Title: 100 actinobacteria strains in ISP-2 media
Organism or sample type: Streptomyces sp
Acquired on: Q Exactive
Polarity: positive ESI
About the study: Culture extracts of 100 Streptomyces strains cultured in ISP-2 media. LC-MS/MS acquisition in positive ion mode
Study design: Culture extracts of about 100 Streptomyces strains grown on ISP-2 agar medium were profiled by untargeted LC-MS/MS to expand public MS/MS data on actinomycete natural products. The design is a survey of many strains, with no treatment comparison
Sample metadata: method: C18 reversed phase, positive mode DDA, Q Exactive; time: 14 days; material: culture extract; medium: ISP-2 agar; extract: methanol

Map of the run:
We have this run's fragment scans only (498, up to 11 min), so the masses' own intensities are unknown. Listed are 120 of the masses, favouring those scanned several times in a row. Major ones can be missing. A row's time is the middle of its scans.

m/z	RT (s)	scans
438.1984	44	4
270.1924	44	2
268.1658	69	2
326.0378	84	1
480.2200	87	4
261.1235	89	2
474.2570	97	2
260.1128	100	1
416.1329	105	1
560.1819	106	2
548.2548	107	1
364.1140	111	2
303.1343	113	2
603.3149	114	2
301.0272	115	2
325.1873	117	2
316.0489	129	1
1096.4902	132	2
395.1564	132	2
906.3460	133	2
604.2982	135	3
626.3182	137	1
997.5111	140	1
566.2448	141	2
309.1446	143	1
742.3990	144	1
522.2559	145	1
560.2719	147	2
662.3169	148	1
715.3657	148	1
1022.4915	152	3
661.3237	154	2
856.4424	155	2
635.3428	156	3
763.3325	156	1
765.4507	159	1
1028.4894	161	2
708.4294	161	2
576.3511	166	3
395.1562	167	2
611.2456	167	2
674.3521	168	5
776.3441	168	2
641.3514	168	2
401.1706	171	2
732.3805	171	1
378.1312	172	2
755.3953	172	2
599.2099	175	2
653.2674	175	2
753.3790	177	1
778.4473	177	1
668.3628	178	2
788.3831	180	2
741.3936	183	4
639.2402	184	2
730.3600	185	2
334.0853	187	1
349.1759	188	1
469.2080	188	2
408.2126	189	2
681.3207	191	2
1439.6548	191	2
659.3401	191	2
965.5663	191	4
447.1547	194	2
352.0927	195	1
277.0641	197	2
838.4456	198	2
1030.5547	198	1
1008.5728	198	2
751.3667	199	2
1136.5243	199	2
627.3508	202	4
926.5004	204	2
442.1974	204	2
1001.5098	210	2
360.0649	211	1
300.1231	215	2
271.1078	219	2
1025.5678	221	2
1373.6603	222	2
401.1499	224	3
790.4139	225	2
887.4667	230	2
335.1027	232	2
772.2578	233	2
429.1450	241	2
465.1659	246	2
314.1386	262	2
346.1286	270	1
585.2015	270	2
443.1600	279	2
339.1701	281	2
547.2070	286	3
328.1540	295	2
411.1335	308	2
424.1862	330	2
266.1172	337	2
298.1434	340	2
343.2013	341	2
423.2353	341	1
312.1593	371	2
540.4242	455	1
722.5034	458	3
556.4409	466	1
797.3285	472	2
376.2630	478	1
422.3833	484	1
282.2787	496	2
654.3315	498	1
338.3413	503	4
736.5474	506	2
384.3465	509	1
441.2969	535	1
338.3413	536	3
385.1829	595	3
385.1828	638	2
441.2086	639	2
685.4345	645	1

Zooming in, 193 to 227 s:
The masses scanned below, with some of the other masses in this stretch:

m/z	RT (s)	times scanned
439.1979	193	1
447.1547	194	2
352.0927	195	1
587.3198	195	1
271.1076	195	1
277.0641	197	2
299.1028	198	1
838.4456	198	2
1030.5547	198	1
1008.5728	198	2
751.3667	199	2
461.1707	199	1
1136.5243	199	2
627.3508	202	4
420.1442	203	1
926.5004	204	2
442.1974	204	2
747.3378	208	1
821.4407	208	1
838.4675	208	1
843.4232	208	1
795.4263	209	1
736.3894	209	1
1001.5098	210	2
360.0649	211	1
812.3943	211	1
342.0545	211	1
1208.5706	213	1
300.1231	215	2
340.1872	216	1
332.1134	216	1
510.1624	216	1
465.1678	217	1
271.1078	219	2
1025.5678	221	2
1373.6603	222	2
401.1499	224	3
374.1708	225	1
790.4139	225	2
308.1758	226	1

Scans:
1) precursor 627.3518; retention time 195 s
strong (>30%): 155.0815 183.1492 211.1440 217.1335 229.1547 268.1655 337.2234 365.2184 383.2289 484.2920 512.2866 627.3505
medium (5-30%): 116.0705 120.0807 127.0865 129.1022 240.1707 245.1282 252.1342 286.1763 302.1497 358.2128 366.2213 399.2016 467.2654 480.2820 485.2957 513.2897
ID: Ion C32H47N6O7+, likely [M+H]+ of C32H46N6O7; structure open. Confidence 0.85. Class: Polypeptides.
Chance of each structure for C32H46N6O7 [M+H]+: CCC(C)C(NC(=O)C1CCCN1C(=O)CNC(=O)C1CCCN1C(=O)C(N)Cc1ccccc1)C(=O)N1CCCC1C(=O)O (in silico) (7%); CC(C)CC(NC(=O)C1CCCN1C(=O)CNC(=O)C1CCCN1C(=O)C(N)Cc1ccccc1)C(=O)N1CCCC1C(=O)O (in silico) (5%); something else (88%)
Fragment ions: 627.3505 C32H47N6O7+ (precursor); 512.2866 C27H38N5O5+; 484.2920 C26H38N5O4+; 480.2820 C23H38N5O6+; 467.2654 C26H35N4O4+; 399.2016 C21H27N4O4+; 383.2289 C18H31N4O5+; 365.2184 C18H29N4O4+; 358.2128 C20H28N3O3+; 302.1497 C16H20N3O3+; 286.1763 C13H24N3O4+; 268.1655 C13H22N3O3+; 252.1342 C12H18N3O3+; 245.1282 C14H17N2O2+; 240.1707 C12H22N3O2+; 229.1547 C11H21N2O3+; 217.1335 C13H17N2O+; 211.1440 C11H19N2O2+; 183.1492 C10H19N2O+; 155.0815 C7H11N2O2+; 127.0865 C6H11N2O+; 120.0807 C8H10N+; 116.0705 C5H10NO2+

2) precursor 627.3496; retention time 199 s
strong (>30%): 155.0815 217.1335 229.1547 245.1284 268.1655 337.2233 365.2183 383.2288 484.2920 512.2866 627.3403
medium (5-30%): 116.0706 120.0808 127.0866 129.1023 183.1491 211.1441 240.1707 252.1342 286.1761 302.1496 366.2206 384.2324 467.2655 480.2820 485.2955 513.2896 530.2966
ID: Ion C32H47N6O7+, likely [M+H]+ of C32H46N6O7; structure open. Confidence 0.91. Class: Polypeptides.
Chance of each structure for C32H46N6O7 [M+H]+: Isoleucine, L-prolyl-phenylalanyl-prolylglycyl-prolyl-, CCC(C)C(NC(=O)C1CCCN1C(=O)CNC(=O)C1CCCN1C(=O)C(Cc1ccccc1)NC(=O)C1CCCN1)C(=O)O (12%); CC(C)CC(NC(=O)C1CCCN1C(=O)CNC(=O)C1CCCN1C(=O)C(N)Cc1ccccc1)C(=O)N1CCCC1C(=O)O (in silico) (3%); something else (85%)
Fragment ions: 530.2966 C27H40N5O6+ loss of C5H7NO; 512.2866 C27H38N5O5+; 484.2920 C26H38N5O4+; 480.2820 C23H38N5O6+; 467.2655 C26H35N4O4+; 383.2288 C18H31N4O5+; 365.2183 C18H29N4O4+; 302.1496 C16H20N3O3+; 286.1761 C13H24N3O4+; 268.1655 C13H22N3O3+; 252.1342 C12H18N3O3+; 245.1284 C14H17N2O2+; 240.1707 C12H22N3O2+; 229.1547 C11H21N2O3+; 217.1335 C13H17N2O+; 211.1441 C11H19N2O2+; 183.1491 C10H19N2O+; 155.0815 C7H11N2O2+; 127.0866 C6H11N2O+; 120.0808 C8H10N+; 116.0706 C5H10NO2+

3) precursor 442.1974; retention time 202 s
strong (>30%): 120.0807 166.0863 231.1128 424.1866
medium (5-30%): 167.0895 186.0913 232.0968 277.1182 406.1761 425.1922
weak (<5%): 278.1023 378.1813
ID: Ion C23H28N3O6+, likely [M+H]+ of C23H27N3O6; structure open. Confidence 1.00. Class: Carboxylic acids and derivatives.
Chance of each structure for C23H27N3O6 [M+H]+: NC(CCC(=O)NC(Cc1ccccc1)C(=O)NC(Cc1ccccc1)C(=O)O)C(=O)O (in silico) (9%); NC(CCC(=O)NC(Cc1ccccc1)C(=O)O)C(=O)NC(Cc1ccccc1)C(=O)O (in silico) (8%); Glu-Phe-Phe, NC(CCC(=O)O)C(=O)NC(Cc1ccccc1)C(=O)NC(Cc1ccccc1)C(=O)O (4%); something else (79%)
Fragment ions: 424.1866 C23H26N3O5+ loss of H2O; 406.1761 C23H24N3O4+ loss of 2 H2O; 378.1813 C22H24N3O3+ loss of CH2O2 + H2O; 278.1023 C14H16NO5+; 277.1182 C14H17N2O4+; 232.0968 C13H14NO3+; 231.1128 C13H15N2O2+; 186.0913 C12H12NO+; 166.0863 C9H12NO2+; 120.0807 C8H10N+

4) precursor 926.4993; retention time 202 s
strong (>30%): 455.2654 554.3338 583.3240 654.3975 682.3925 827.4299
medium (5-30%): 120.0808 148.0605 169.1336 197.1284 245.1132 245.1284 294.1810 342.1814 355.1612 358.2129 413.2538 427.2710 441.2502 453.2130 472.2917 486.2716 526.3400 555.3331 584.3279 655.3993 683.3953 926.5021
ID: Tentatively CCC(C)C(NC(=O)C(Cc1ccccc1)NC(=O)C1CCCN1C(=O)C1CCCN1C(=O)C(N)C(C)C)C(=O)NC(CCC(N)=O)C(=O)N1CCCC1C(=O)NC(CCC(=O)O)C(=O)O or a related isomer (C45H67N9O12, [M+H]+). Confidence 0.51.
Fragment ions: 926.5021 C45H68N9O12+ (precursor); 827.4299 C40H59N8O11+ loss of C5H9NO; 358.2129 C20H28N3O3+; 342.1814 C19H24N3O3+; 294.1810 C15H24N3O3+; 245.1284 C14H17N2O2+; 245.1132 C10H17N2O5+; 197.1284 C10H17N2O2+; 169.1336 C9H17N2O+; 148.0605 C5H10NO4+; 120.0808 C8H10N+

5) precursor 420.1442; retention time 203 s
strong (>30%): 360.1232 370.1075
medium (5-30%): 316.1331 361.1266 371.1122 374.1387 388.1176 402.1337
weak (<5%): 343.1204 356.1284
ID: Best ion formula, uncertain: C24H22NO6+. Confidence 0.87.
Fragment ions: 402.1337 C24H20NO5+ loss of H2O; 388.1176 C23H18NO5+ loss of CH4O; 374.1387 C23H20NO4+ loss of CH2O2; 370.1075 C23H16NO4+; 360.1232 C22H18NO4+ loss of C2H4O2; 356.1284 C23H18NO3+ loss of CH2O2 + H2O; 316.1331 C21H18NO2+

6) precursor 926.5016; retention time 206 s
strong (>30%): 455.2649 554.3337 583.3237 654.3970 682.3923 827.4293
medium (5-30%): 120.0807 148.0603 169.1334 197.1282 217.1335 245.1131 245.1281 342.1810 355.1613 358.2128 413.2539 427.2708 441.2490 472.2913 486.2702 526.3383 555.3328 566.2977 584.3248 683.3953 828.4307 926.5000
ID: Tentatively CCC(C)C(NC(=O)C(Cc1ccccc1)NC(=O)C1CCCN1C(=O)C1CCCN1C(=O)C(N)C(C)C)C(=O)NC(CCC(N)=O)C(=O)N1CCCC1C(=O)NC(CCC(=O)O)C(=O)O or a related isomer (C45H67N9O12, [M+H]+). Confidence 0.51.
Fragment ions: 926.5000 C45H68N9O12+ (precursor); 827.4293 C40H59N8O11+ loss of C5H9NO; 358.2128 C20H28N3O3+; 342.1810 C19H24N3O3+; 245.1281 C14H17N2O2+; 245.1131 C10H17N2O5+; 217.1335 C13H17N2O+; 197.1282 C10H17N2O2+; 169.1334 C9H17N2O+; 148.0603 C5H10NO4+; 120.0807 C8H10N+

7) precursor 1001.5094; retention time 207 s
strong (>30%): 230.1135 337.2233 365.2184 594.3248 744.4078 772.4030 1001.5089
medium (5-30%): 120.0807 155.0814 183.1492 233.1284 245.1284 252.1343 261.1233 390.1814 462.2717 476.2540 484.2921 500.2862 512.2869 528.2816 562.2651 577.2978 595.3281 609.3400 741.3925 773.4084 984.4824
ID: Tentatively CCC(C)C(NC(=O)C1CCCN1C(=O)CNC(=O)C1CCCN1C(=O)C(Cc1ccccc1)NC(=O)C1CCCN1C(=O)C(N)Cc1ccc(O)cc1)C(=O)N1CCCC1C(=O)NC(CC(N)=O)C(=O)O or a related isomer (C50H68N10O12, [M+H]+). Confidence 0.51. Class: Carboxylic acids and derivatives.
Chance of each structure for C50H68N10O12 [M+H]+: CCC(C)C(NC(=O)C1CCCN1C(=O)CNC(=O)C1CCCN1C(=O)C(Cc1ccccc1)NC(=O)C1CCCN1C(=O)C(N)Cc1ccc(O)cc1)C(=O)N1CCCC1C(=O)NC(CC(N)=O)C(=O)O (38%); something else (62%)
Fragment ions: 1001.5089 C50H69N10O12+ (precursor); 984.4824 C50H66N9O12+ loss of NH3; 261.1233 C14H17N2O3+; 252.1343 C12H18N3O3+; 245.1284 C14H17N2O2+; 233.1284 C13H17N2O2+; 230.1135 C9H16N3O4+; 183.1492 C10H19N2O+; 155.0814 C7H11N2O2+; 120.0807 C8H10N+

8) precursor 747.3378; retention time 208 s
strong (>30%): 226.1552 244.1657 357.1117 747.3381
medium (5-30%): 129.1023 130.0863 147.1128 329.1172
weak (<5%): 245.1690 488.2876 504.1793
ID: Fragments with one fitting formula: 147.1128 C6H15N2O2+, 130.0863 C6H12NO2+. No confident formula. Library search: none.

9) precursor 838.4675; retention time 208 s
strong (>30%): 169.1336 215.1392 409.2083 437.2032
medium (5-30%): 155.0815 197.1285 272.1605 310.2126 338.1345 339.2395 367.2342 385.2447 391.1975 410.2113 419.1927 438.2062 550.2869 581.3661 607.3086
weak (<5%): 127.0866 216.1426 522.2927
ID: Best ion formula, uncertain: C38H64N9O12+. Another ion of the same compound would help confirm this. Confidence 0.87.
Fragment ions: 310.2126 C16H28N3O3+; 215.1392 C10H19N2O3+; 197.1285 C10H17N2O2+; 169.1336 C9H17N2O+; 155.0815 C7H11N2O2+; 127.0866 C6H11N2O+

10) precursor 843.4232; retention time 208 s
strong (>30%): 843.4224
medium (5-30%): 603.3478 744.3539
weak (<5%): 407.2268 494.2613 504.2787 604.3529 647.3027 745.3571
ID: Ion C38H60N8NaO12+, likely [M+Na]+ of C38H60N8O12; structure open. Another ion of the same compound would help confirm this. Confidence 0.87.

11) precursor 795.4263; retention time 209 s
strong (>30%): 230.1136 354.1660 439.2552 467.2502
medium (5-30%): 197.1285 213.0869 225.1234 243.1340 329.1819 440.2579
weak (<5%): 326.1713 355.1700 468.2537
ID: Ion C36H59N8O12+, likely [M+H]+ of C36H58N8O12; structure open. Confidence 0.78.
Chance of each structure for C36H58N8O12 [M+H]+: CCC(C)C(NC(=O)C(CCC(=O)O)NC(=O)C(CC(C)C)NC(=O)C1CCC(=O)N1)C(=O)NC(C(=O)N1CCCC1C(=O)NC(CC(N)=O)C(=O)O)C(C)C (in silico) (8%); CCC(C)C(NC(=O)C1CCC(=O)N1)C(=O)NC(CCC(=O)O)C(=O)NC(C(=O)NC(C(=O)N1CCCC1C(=O)NC(CC(N)=O)C(=O)O)C(C)C)C(C)CC (in silico) (3%); something else (89%)
Fragment ions: 225.1234 C11H17N2O3+; 213.0869 C9H13N2O4+; 197.1285 C10H17N2O2+

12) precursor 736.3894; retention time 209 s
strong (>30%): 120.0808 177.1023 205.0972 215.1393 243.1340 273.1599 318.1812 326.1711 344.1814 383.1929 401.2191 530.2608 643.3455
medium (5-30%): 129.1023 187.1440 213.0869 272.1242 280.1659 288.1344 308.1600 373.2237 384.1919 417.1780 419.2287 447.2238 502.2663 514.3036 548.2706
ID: Fragments with one fitting formula: 120.0808 C8H10N+. No confident formula. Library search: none.

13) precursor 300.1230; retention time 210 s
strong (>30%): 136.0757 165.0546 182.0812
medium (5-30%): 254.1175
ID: Ion C17H18NO4+, likely [M+H]+ of C17H17NO4; structure open. Confidence 0.99. Class: Carboxylic acids and derivatives.
Fragment ions: 254.1175 C16H16NO2+ loss of CH2O2; 182.0812 C9H12NO3+; 165.0546 C9H9O3+; 136.0757 C8H10NO+

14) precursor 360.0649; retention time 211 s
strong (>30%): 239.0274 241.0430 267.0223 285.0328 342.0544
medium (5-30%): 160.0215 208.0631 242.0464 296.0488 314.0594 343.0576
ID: [M+H]+ of C16H13N3O5S, probably Indolokine A8, O=C(O)CNC(=O)C1=NC(C(=O)O)=C(c2c[nH]c3ccccc23)SC1. Confidence 0.74. Class: Carboxylic acids and derivatives.
Chance of each structure for C16H13N3O5S [M+H]+: Indolokine A8, O=C(O)CNC(=O)C1=NC(C(=O)O)=C(c2c[nH]c3ccccc23)SC1 (74%); something else (26%)
Fragment ions: 342.0544 C16H12N3O4S+ loss of H2O; 314.0594 C15H12N3O3S+ loss of CH2O2; 296.0488 C15H10N3O2S+ loss of CH2O2 + H2O; 285.0328 C14H9N2O3S+ loss of C2H5NO2; 241.0430 C13H9N2OS+; 239.0274 C13H7N2OS+; 160.0215 C9H6NS+

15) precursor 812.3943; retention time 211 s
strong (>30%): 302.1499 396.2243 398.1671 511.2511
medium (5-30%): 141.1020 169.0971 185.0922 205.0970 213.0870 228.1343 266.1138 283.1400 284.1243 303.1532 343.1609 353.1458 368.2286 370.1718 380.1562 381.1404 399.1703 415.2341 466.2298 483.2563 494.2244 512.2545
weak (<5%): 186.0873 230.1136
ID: Ion C38H54N9O11+, likely [M+H]+ of C38H53N9O11; structure open. Confidence 0.78.
Fragment ions: 302.1499 C16H20N3O3+; 230.1136 C9H16N3O4+; 228.1343 C10H18N3O3+; 213.0870 C9H13N2O4+; 205.0970 C11H13N2O2+; 186.0873 C7H12N3O3+; 185.0922 C8H13N2O3+; 169.0971 C8H13N2O2+; 141.1020 C7H13N2O+

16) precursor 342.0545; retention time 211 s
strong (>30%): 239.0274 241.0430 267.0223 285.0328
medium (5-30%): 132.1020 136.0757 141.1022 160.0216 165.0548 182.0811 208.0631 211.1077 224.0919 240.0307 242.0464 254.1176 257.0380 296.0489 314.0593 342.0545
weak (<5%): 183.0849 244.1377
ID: Appears at about the same time as scan 14, and the two masses fit one molecule, C16H13N3O5S, as [M+H]+ there and [M+H-H2O]+ here. The ion is then C16H12N3O4S+.
Fragment ions: 342.0545 C16H12N3O4S+ (precursor); 314.0593 C15H12N3O3S+ loss of CO; 296.0489 C15H10N3O2S+ loss of CH2O2; 285.0328 C14H9N2O3S+ loss of C2H3NO; 257.0380 C13H9N2O2S+ loss of C3H3NO2; 241.0430 C13H9N2OS+; 239.0274 C13H7N2OS+; 208.0631 C13H8N2O+•; 160.0216 C9H6NS+

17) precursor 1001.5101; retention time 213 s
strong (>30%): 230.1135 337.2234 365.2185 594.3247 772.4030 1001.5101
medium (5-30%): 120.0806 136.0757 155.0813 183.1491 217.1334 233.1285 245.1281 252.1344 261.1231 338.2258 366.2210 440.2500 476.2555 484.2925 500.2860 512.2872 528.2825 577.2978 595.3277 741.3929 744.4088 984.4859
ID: Tentatively CCC(C)C(NC(=O)C1CCCN1C(=O)CNC(=O)C1CCCN1C(=O)C(Cc1ccccc1)NC(=O)C1CCCN1C(=O)C(N)Cc1ccc(O)cc1)C(=O)N1CCCC1C(=O)NC(CC(N)=O)C(=O)O or a related isomer (C50H68N10O12, [M+H]+). Confidence 0.51. Class: Carboxylic acids and derivatives.
Chance of each structure for C50H68N10O12 [M+H]+: CCC(C)C(NC(=O)C1CCCN1C(=O)CNC(=O)C1CCCN1C(=O)C(Cc1ccccc1)NC(=O)C1CCCN1C(=O)C(N)Cc1ccc(O)cc1)C(=O)N1CCCC1C(=O)NC(CC(N)=O)C(=O)O (38%); something else (62%)
Fragment ions: 1001.5101 C50H69N10O12+ (precursor); 984.4859 C50H66N9O12+ loss of NH3; 261.1231 C14H17N2O3+; 252.1344 C12H18N3O3+; 245.1281 C14H17N2O2+; 233.1285 C13H17N2O2+; 230.1135 C9H16N3O4+; 217.1334 C13H17N2O+; 183.1491 C10H19N2O+; 155.0813 C7H11N2O2+; 136.0757 C8H10NO+; 120.0806 C8H10N+

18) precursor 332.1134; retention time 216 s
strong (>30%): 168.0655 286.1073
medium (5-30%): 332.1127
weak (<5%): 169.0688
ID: Best ion formula, uncertain: C17H18NO6+. Confidence 0.86.
Chance of each structure for C17H17NO6 [M+H]+: O=C(O)C(Cc1ccc(O)cc1)N1C(=O)C2C3CCC(O3)C2C1=O (13%); Cc1oc(C(=O)NC(Cc2ccc(O)cc2)C(=O)O)cc(=O)c1C (in silico) (7%); something else (80%)
Fragment ions: 332.1127 C17H18NO6+ (precursor); 286.1073 C16H16NO4+ loss of CH2O2; 168.0655 C8H10NO3+

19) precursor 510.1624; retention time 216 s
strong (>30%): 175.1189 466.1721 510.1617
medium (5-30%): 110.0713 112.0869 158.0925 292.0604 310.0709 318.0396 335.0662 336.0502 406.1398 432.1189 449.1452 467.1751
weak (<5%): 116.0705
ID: Precursor loses CO2 to 466.1721. Fragments with one fitting formula: 112.0869 C5H10N3+. Tentative formulas, best first: C24H24N5O8+, score 0.18. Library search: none.

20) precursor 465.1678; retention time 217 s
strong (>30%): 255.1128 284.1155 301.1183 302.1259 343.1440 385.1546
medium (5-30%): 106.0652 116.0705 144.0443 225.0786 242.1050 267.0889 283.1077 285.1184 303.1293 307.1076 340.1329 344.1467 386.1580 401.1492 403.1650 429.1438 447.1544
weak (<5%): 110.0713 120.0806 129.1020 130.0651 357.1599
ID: Ion C25H25N2O7+, likely [M+H]+ of C25H24N2O7; structure open. Confidence 0.84.
Fragment ions: 447.1544 C25H23N2O6+ loss of H2O; 429.1438 C25H21N2O5+ loss of 2 H2O; 403.1650 C24H23N2O4+ loss of CH2O3; 401.1492 C24H21N2O4+ loss of CH2O2 + H2O; 385.1546 C24H21N2O3+ loss of CH4O4; 357.1599 C23H21N2O2+; 343.1440 C22H19N2O2+; 340.1329 C23H18NO2+; 307.1076 C18H15N2O3+; 302.1259 C16H18N2O4+•; 301.1183 C16H17N2O4+; 284.1155 C16H16N2O3+•; 283.1077 C16H15N2O3+; 267.0889 C16H13NO3+•; 255.1128 C15H15N2O2+; 225.0786 C14H11NO2+•; 144.0443 C9H6NO+; 130.0651 C9H8N+; 120.0806 C8H10N+; 116.0705 C5H10NO2+; 106.0652 C7H8N+

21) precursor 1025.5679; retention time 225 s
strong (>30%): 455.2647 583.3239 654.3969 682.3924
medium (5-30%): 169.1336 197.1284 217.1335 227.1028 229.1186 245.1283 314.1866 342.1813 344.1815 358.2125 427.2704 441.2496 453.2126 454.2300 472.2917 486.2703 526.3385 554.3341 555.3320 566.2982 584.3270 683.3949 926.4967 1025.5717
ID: Best ion formula, uncertain: C50H77N10O13+. Confidence 0.51.
Fragment ions: 1025.5717 C50H77N10O13+ (precursor); 926.4967 C45H68N9O12+ loss of C5H9NO; 358.2125 C20H28N3O3+; 342.1813 C19H24N3O3+; 314.1866 C18H24N3O2+; 245.1283 C14H17N2O2+; 217.1335 C13H17N2O+; 197.1284 C10H17N2O2+; 169.1336 C9H17N2O+

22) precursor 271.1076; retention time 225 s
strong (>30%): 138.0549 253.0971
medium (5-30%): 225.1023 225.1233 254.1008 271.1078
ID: Ion C15H15N2O3+, likely [M+H]+ of C15H14N2O3; structure open. Confidence 0.92.
Chance of each structure for C15H14N2O3 [M+H]+: 2-[2-[(6-methylpyridine-2-carbonyl)amino]phenyl]acetic acid, Cc1cccc(C(=O)Nc2ccccc2CC(=O)O)n1 (23%); something else (77%)
Fragment ions: 271.1078 C15H15N2O3+ (precursor); 253.0971 C15H13N2O2+ loss of H2O; 225.1023 C14H13N2O+ loss of CH2O2; 138.0549 C7H8NO2+

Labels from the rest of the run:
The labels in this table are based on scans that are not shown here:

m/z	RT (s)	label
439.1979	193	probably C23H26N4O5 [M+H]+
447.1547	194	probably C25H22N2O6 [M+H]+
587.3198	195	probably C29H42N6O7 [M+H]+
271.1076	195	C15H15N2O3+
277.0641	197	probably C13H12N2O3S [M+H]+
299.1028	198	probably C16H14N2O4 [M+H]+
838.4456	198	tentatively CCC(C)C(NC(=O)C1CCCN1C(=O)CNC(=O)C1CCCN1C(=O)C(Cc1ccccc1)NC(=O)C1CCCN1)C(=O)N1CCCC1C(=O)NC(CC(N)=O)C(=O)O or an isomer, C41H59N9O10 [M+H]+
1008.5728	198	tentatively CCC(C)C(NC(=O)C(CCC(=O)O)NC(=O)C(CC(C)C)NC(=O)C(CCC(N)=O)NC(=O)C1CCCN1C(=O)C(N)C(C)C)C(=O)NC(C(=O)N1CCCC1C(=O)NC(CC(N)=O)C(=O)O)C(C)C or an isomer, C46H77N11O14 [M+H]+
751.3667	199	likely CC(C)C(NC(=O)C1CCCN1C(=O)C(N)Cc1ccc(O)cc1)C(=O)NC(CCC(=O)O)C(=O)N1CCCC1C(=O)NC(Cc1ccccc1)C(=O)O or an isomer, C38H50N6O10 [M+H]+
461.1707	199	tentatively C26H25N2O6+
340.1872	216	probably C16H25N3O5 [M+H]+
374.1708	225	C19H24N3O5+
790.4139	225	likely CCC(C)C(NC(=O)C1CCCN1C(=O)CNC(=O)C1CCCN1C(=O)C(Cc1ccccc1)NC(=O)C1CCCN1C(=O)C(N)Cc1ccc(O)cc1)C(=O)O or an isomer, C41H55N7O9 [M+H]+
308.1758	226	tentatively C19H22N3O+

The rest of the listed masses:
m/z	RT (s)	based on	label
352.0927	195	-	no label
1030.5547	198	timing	probably [M+Na]+ of the molecule that gives 1008.5728 (C46H77N11O14)
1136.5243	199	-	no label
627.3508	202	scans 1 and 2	probably C32H46N6O7 [M+H]+
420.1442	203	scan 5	tentatively C24H22NO6+
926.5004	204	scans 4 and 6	tentatively CCC(C)C(NC(=O)C(Cc1ccccc1)NC(=O)C1CCCN1C(=O)C1CCCN1C(=O)C(N)C(C)C)C(=O)NC(CCC(N)=O)C(=O)N1CCCC1C(=O)NC(CCC(=O)O)C(=O)O or an isomer, C45H67N9O12 [M+H]+
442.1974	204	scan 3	probably C23H27N3O6 [M+H]+
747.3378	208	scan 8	no label
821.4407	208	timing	probably [M+H]+ of the molecule that gives 843.4232 (C38H60N8O12)
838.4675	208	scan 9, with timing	probably [M+NH4]+ of the molecule that gives 843.4232 (C38H60N8O12)
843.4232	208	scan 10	probably C38H60N8O12 [M+Na]+
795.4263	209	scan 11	probably C36H58N8O12 [M+H]+
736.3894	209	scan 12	no label
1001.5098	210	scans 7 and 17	tentatively CCC(C)C(NC(=O)C1CCCN1C(=O)CNC(=O)C1CCCN1C(=O)C(Cc1ccccc1)NC(=O)C1CCCN1C(=O)C(N)Cc1ccc(O)cc1)C(=O)N1CCCC1C(=O)NC(CC(N)=O)C(=O)O or an isomer, C50H68N10O12 [M+H]+
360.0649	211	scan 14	likely Indolokine A8, C16H13N3O5S [M+H]+
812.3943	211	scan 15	probably C38H53N9O11 [M+H]+
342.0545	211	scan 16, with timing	probably [M+H-H2O]+ of the molecule that gives 360.0649 (likely Indolokine A8)
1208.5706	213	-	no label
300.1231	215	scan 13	probably C17H17NO4 [M+H]+
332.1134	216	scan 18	tentatively C17H18NO6+
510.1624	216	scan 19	no label
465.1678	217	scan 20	probably C25H24N2O7 [M+H]+
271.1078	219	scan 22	probably C15H14N2O3 [M+H]+
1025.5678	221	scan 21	tentatively C50H77N10O13+
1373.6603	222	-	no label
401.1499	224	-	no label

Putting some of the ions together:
- At 198 s, 2 masses probably come from one molecule, tentatively CCC(C)C(NC(=O)C(CCC(=O)O)NC(=O)C(CC(C)C)NC(=O)C(CCC(N)=O)NC(=O)C1CCCN1C(=O)C(N)C(C)C)C(=O)NC(C(=O)N1CCCC1C(=O)NC(CC(N)=O)C(=O)O)C(C)C or an isomer (C46H77N11O14): 1008.5728 [M+H]+ and 1030.5547 [M+Na]+.
- At 208 s, 3 masses probably come from one molecule, C38H60N8O12: 843.4232 [M+Na]+, 821.4407 [M+H]+ and 838.4675 [M+NH4]+.
- At 211 s, 2 masses probably come from one molecule, likely Indolokine A8 (C16H13N3O5S): 360.0649 [M+H]+ and 342.0545 [M+H-H2O]+.